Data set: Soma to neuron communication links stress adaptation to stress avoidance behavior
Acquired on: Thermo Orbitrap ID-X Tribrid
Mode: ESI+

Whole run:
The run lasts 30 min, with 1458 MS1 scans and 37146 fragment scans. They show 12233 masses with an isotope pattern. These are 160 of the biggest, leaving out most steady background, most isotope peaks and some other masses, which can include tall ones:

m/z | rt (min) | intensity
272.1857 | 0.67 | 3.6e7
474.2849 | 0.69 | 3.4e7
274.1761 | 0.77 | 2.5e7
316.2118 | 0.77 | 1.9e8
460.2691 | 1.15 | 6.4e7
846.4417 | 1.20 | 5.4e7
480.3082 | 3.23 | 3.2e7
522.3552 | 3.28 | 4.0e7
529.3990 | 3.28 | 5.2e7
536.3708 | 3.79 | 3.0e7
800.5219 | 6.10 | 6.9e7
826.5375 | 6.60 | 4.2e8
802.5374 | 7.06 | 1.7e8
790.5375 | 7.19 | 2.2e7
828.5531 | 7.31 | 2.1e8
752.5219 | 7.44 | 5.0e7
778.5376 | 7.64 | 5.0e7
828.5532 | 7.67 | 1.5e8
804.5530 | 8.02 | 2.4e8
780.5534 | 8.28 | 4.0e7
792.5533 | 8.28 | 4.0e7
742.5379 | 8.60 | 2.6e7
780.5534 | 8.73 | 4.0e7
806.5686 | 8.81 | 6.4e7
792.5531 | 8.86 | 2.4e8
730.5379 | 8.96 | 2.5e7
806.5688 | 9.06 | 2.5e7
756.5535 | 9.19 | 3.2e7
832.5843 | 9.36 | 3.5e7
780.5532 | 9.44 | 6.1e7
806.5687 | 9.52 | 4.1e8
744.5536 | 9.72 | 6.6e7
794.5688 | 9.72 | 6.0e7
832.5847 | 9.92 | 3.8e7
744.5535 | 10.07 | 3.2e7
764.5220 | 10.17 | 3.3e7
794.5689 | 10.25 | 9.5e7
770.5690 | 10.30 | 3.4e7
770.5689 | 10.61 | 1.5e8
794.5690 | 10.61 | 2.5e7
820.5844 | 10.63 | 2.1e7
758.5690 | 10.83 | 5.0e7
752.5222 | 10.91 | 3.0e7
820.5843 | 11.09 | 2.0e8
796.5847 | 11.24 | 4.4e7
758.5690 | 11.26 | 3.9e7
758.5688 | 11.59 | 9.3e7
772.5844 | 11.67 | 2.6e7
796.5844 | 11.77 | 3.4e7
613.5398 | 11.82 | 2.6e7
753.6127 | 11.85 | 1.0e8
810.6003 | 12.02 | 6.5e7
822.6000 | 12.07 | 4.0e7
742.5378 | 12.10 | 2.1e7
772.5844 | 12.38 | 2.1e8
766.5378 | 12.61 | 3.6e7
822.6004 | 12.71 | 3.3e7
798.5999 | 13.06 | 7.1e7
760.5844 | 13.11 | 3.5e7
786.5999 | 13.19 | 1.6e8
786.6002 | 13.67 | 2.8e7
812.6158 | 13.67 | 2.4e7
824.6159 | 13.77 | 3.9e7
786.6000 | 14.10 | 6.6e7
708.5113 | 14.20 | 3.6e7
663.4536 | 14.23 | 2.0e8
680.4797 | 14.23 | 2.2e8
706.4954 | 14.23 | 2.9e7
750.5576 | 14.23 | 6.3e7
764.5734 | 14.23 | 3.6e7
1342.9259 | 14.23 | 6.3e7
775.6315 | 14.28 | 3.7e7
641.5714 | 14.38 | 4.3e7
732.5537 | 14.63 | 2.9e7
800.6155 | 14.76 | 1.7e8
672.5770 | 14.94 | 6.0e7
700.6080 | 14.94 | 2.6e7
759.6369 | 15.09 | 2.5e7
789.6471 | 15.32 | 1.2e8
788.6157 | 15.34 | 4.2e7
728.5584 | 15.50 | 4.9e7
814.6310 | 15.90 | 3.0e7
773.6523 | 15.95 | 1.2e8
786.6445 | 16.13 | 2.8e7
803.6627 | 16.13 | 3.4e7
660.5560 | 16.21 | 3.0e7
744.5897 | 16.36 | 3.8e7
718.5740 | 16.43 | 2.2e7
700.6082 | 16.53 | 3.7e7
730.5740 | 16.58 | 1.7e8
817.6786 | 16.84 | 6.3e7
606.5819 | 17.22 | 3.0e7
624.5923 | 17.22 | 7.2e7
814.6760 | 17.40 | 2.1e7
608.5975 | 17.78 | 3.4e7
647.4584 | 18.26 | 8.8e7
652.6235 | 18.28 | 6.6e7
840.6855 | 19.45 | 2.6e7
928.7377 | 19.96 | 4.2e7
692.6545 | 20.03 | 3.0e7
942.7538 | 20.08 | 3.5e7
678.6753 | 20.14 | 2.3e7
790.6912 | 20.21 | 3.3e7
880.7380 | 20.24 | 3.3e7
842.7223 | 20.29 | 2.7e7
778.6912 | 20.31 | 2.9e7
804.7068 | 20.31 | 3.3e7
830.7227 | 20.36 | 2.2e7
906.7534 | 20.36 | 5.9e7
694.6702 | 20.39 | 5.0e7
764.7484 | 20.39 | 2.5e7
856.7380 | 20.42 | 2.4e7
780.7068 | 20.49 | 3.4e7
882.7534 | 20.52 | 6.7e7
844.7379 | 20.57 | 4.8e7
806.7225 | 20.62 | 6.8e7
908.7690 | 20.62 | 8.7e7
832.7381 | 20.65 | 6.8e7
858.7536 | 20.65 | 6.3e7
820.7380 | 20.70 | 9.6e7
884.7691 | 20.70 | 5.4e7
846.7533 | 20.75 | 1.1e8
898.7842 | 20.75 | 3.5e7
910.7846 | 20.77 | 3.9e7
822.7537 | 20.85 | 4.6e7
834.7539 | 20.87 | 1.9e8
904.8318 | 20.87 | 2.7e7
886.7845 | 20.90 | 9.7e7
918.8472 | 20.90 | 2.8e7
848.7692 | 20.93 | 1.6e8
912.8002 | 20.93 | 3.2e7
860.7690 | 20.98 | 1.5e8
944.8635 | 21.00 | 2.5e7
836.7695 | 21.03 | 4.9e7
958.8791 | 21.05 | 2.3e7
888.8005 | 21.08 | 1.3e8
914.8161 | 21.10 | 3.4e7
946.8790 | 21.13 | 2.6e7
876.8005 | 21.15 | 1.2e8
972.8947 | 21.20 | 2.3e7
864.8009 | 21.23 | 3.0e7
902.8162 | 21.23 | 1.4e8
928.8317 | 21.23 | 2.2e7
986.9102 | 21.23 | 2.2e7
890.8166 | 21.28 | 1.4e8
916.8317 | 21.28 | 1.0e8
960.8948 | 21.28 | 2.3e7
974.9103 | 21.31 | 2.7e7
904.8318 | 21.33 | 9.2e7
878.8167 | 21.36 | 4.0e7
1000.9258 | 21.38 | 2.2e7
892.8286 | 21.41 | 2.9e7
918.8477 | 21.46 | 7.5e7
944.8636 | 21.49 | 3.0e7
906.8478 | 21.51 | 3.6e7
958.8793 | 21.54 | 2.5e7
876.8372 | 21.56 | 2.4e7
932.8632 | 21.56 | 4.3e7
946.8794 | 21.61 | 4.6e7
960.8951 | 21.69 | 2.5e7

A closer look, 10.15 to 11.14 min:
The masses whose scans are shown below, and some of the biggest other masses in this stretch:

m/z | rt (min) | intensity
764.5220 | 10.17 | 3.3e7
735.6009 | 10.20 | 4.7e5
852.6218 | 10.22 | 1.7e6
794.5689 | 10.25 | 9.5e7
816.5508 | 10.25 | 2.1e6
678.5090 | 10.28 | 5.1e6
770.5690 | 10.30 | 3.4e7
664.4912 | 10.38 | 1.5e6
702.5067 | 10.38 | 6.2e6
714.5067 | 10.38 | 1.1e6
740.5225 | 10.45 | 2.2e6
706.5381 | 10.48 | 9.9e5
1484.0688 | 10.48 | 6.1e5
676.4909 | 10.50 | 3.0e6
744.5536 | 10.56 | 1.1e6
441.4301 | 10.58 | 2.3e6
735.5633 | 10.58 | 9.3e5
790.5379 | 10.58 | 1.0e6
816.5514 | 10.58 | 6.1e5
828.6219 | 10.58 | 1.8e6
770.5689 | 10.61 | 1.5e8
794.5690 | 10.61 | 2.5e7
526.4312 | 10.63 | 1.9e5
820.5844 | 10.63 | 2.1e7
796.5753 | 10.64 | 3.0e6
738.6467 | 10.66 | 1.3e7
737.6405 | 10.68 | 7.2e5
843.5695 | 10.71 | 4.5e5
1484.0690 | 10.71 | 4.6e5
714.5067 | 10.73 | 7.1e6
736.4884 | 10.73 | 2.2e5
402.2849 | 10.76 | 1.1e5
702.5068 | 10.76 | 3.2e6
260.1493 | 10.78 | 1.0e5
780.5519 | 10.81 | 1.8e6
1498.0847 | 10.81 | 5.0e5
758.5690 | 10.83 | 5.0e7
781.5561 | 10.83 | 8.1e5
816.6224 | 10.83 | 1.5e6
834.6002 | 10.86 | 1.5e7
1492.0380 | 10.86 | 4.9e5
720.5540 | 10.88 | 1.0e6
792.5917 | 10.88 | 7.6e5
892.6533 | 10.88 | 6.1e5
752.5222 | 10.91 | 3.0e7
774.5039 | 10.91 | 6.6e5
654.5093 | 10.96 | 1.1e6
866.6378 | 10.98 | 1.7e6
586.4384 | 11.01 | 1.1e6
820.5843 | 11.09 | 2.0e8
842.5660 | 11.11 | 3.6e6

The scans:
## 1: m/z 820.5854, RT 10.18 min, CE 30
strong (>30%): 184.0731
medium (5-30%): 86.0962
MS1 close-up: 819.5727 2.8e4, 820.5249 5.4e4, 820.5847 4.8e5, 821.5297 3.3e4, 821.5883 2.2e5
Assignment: Composition C47H83NO8P+; not identified further. Likely class: Glycerophospholipids.
Peaks:
m/z 86.0962 C5H12N+
m/z 184.0731 C5H15NO4P+

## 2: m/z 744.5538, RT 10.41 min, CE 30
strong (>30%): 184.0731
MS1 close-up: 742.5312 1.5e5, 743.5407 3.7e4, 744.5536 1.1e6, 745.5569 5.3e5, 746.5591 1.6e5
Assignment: C41H79NO8P+; most likely C41H78NO8P as [M+H]+. No structure assigned. Likely class: Glycerophospholipids.
Peaks:
m/z 184.0731 C5H15NO4P+

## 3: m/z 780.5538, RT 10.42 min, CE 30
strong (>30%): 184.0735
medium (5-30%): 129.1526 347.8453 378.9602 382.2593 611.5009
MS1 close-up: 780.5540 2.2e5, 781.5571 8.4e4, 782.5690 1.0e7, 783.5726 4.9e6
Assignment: Level 3: PC 36:5 | C44H78NO8P | [M+H]+. Sum composition; the individual chains are not resolved.
Peaks:
m/z 184.0735 C5H15NO4P+

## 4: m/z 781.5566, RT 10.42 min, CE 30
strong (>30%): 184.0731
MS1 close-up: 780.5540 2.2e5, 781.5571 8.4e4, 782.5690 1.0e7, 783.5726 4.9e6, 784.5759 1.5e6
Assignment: Tentatively the lipid PC 36:5 (C44H78NO8P, [M+H]+). The selected precursor is its M+1 isotope peak.

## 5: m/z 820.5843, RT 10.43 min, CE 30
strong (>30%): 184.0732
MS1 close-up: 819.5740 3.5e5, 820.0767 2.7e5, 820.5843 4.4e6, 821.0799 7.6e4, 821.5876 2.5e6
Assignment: C47H83NO8P+; most likely C47H82NO8P as [M+H]+. No structure assigned.
Peaks:
m/z 184.0732 C5H15NO4P+

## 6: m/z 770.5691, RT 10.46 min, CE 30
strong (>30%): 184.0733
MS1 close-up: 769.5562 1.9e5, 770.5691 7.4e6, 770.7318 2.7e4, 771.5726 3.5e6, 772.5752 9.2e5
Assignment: C43H81NO8P+; most likely C43H80NO8P as [M+H]+. No structure assigned. Likely class: Glycerophospholipids.
Peaks:
m/z 184.0733 C5H15NO4P+

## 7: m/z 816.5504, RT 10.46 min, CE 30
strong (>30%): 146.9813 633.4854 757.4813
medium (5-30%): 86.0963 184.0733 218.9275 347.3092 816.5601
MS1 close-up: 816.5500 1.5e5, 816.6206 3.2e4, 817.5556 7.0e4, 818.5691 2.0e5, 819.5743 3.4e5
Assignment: C45H80NNaO8P+; most likely C45H80NO8P as [M+Na]+. No structure assigned. Likely class: Glycerophospholipids.
Peaks:
m/z 86.0963 C5H12N+
m/z 146.9813 C2H5NaO4P+

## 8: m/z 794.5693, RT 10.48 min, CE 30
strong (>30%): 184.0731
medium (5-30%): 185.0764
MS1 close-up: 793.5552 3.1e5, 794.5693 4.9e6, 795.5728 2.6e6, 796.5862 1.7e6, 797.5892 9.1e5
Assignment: Composition C45H81NO8P+; not identified further. Likely class: Glycerophospholipids.
Peaks:
m/z 184.0731 C5H15NO4P+

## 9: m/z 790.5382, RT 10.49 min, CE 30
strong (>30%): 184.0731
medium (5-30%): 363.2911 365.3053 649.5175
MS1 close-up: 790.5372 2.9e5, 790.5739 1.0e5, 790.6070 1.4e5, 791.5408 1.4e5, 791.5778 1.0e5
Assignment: Composition C45H77NO8P+; not identified further. Likely class: Glycerophospholipids.
Peaks:
m/z 184.0731 C5H15NO4P+
m/z 365.3053 C23H41O3+
m/z 649.5175 C43H69O4+

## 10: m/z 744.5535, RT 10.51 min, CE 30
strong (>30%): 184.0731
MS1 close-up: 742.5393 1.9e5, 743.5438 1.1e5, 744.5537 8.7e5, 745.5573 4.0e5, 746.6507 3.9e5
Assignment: C41H79NO8P+; most likely C41H78NO8P as [M+H]+. No structure assigned. Likely class: Glycerophospholipids.
Peaks:
m/z 184.0731 C5H15NO4P+

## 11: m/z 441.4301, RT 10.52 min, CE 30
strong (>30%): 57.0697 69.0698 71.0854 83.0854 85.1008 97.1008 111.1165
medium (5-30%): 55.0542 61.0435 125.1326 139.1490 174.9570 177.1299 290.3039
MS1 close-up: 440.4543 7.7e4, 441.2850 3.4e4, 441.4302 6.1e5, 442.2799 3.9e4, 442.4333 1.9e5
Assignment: Composition C28H57O3+; not identified further.
Peaks:
m/z 55.0542 C4H7+
m/z 57.0697 C4H9+
m/z 69.0698 C5H9+
m/z 71.0854 C5H11+
m/z 83.0854 C6H11+
m/z 85.1008 C6H13+
m/z 97.1008 C7H13+
m/z 111.1165 C8H15+
m/z 125.1326 C9H17+

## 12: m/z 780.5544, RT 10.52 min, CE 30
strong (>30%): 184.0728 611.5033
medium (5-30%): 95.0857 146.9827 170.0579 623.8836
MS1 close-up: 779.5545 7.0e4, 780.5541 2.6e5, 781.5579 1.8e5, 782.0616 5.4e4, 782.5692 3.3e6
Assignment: [M+H]+ of PC 36:5, C44H78NO8P.
Peaks:
m/z 95.0857 C7H11+
m/z 170.0579 C4H13NO4P+
m/z 184.0728 C5H15NO4P+
m/z 611.5033 C40H67O4+

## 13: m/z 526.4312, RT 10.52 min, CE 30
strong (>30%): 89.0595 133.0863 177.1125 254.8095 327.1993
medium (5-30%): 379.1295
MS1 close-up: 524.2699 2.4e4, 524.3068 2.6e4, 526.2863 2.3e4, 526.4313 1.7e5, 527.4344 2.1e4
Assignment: C27H60NO8+; most likely C27H56O8 as [M+NH4]+. No structure assigned. Likely class: Organooxygen compounds.
Chance of each structure for C27H56O8 [M+NH4]+:
CCCCCCCCCCCCCOCCOCCOCCOCCOCCOCCOCCO, p=19%
CCCCCCCCCCCC(C)OCCOCCOCCOCCOCCOCCOCCO (in silico), p=10%
other, p=71%

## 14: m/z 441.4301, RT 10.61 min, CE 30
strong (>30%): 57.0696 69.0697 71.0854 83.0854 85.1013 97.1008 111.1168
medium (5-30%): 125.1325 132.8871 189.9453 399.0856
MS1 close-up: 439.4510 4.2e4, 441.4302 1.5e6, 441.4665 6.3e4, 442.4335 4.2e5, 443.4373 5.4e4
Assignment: Composition C28H57O3+; not identified further.
Peaks:
m/z 57.0696 C4H9+
m/z 69.0697 C5H9+
m/z 71.0854 C5H11+
m/z 83.0854 C6H11+
m/z 85.1013 C6H13+
m/z 97.1008 C7H13+
m/z 111.1168 C8H15+
m/z 125.1325 C9H17+

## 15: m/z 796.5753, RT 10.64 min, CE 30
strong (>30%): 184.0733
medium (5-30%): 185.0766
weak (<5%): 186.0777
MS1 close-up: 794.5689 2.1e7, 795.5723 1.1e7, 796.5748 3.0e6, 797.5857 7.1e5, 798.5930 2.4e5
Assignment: Best ion formula, uncertain: C45H81NO8P+.

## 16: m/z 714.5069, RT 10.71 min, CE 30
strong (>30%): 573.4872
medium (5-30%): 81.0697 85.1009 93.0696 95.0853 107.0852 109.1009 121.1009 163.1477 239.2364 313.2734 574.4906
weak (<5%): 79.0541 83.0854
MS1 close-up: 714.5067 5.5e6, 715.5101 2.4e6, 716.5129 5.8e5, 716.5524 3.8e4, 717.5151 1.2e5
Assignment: phosphatidylethanolamine; PE 34:3; C39H72NO8P; [M+H]+. Sum composition; the individual chains are not resolved.
Peaks:
m/z 79.0541 C6H7+
m/z 81.0697 C6H9+
m/z 83.0854 C6H11+
m/z 85.1009 C6H13+
m/z 93.0696 C7H9+
m/z 95.0853 C7H11+
m/z 107.0852 C8H11+
m/z 109.1009 C8H13+
m/z 121.1009 C9H13+
m/z 163.1477 C12H19+
m/z 239.2364 C16H31O+
m/z 313.2734 C19H37O3+
m/z 573.4872 C37H65O4+

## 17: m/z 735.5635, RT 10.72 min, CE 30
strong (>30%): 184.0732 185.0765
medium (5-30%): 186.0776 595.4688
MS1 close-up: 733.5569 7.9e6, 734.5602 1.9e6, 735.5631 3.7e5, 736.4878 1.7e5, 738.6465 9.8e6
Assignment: Composition C39H80N2O8P+; not identified further. This ion alone may not settle the call.
Peaks:
m/z 184.0732 C5H15NO4P+
m/z 595.4688 C32H68O7P+

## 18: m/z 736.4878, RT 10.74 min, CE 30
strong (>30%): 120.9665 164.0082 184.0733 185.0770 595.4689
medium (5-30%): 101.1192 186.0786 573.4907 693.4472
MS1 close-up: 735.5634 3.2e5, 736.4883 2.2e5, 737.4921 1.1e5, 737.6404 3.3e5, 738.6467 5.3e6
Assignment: Elutes with scan 16, and the two masses fit one molecule, C39H72NO8P, as [M+H]+ there and [M+Na]+ here. The ion is then C39H72NNaO8P+.
Peaks:
m/z 164.0082 C2H8NNaO4P+
m/z 693.4472 C37H67NaO8P+ (C2H5N lost)

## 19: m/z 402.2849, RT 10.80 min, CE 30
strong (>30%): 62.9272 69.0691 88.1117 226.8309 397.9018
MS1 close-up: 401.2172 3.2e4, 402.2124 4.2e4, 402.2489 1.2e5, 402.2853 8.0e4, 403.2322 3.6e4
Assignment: Best ion formula, uncertain: C21H40NO6+. Much of the strong signal is not assigned to this ion. The spectrum may be mixed.

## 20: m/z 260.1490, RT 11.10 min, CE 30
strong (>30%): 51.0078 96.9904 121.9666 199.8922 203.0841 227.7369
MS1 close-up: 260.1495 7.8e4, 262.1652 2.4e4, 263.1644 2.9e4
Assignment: Best ion formula, uncertain: C12H22NO5+. Much of the strong signal is not assigned to this ion.

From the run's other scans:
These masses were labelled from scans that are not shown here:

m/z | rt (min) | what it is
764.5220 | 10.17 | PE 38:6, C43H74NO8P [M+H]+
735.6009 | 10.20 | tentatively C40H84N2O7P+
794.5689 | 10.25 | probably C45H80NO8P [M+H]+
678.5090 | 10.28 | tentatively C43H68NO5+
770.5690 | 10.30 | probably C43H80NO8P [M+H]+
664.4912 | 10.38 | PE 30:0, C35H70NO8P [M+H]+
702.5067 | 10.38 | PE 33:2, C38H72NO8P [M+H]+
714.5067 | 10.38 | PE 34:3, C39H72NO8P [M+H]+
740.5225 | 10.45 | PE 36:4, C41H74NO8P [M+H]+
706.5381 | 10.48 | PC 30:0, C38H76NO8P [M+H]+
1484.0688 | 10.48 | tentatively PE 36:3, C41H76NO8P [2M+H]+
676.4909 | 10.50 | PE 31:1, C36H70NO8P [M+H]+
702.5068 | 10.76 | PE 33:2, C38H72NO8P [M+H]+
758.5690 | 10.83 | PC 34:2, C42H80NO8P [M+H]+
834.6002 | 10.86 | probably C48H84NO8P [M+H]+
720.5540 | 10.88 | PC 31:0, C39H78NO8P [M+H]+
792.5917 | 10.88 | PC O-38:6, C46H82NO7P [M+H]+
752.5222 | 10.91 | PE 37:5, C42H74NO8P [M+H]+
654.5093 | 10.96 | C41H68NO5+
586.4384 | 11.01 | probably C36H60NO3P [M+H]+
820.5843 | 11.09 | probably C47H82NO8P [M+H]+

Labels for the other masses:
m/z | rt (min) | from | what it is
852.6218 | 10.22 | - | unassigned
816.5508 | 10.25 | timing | probably [M+Na]+ of the molecule that gives 794.5689 (C45H80NO8P)
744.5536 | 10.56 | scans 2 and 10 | probably C41H78NO8P [M+H]+
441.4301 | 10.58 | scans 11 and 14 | C28H57O3+
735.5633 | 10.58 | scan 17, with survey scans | probably an isotope peak of 732.5535, and not the ion that its scan alone suggests
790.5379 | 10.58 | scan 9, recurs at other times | C45H77NO8P+ (perhaps background, or a peak's tail)
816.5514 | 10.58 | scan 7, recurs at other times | probably C45H80NO8P [M+Na]+ (perhaps background, or a peak's tail)
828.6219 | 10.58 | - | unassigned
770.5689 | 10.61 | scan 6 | probably C43H80NO8P [M+H]+
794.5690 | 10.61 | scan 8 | C45H81NO8P+
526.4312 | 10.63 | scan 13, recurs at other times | probably C27H56O8 [M+NH4]+ (perhaps background, or a peak's tail)
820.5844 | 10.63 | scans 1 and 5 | probably C47H82NO8P [M+H]+
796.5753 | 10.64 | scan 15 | perhaps an isotope peak of C45H81NO8P+
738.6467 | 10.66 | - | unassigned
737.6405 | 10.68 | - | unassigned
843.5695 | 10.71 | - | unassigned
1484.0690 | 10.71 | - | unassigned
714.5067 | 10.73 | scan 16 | PE 34:3, C39H72NO8P [M+H]+
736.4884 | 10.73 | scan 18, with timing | probably [M+Na]+ of the molecule that gives 714.5067 (PE 34:3)
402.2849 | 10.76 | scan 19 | tentatively C21H40NO6+ (the spectrum may be mixed)
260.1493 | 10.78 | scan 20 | tentatively C12H22NO5+ (the spectrum may be mixed)
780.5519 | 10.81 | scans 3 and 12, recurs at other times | PC 36:5, C44H78NO8P [M+H]+ (perhaps background, or a peak's tail)
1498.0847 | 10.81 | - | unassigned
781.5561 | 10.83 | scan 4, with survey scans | probably an isotope peak of 780.5519
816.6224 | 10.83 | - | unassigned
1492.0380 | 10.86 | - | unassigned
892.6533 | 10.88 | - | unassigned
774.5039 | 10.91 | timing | probably [M+Na]+ of the molecule that gives 752.5222 (PE 37:5)
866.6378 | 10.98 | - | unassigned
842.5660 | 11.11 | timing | probably [M+Na]+ of the molecule that gives 820.5843 (C47H82NO8P)

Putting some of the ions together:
- At 10.25 min, 2 masses probably come from one molecule, C45H80NO8P: 794.5689 [M+H]+ and 816.5508 [M+Na]+.
- At 10.73 min, 2 masses probably come from one molecule, PE 34:3 (C39H72NO8P): 714.5067 [M+H]+ and 736.4884 [M+Na]+.
- At 10.91 min, 2 masses probably come from one molecule, PE 37:5 (C42H74NO8P): 752.5222 [M+H]+ and 774.5039 [M+Na]+.
- At 11.09 min, 2 masses probably come from one molecule, C47H82NO8P: 820.5843 [M+H]+ and 842.5660 [M+Na]+.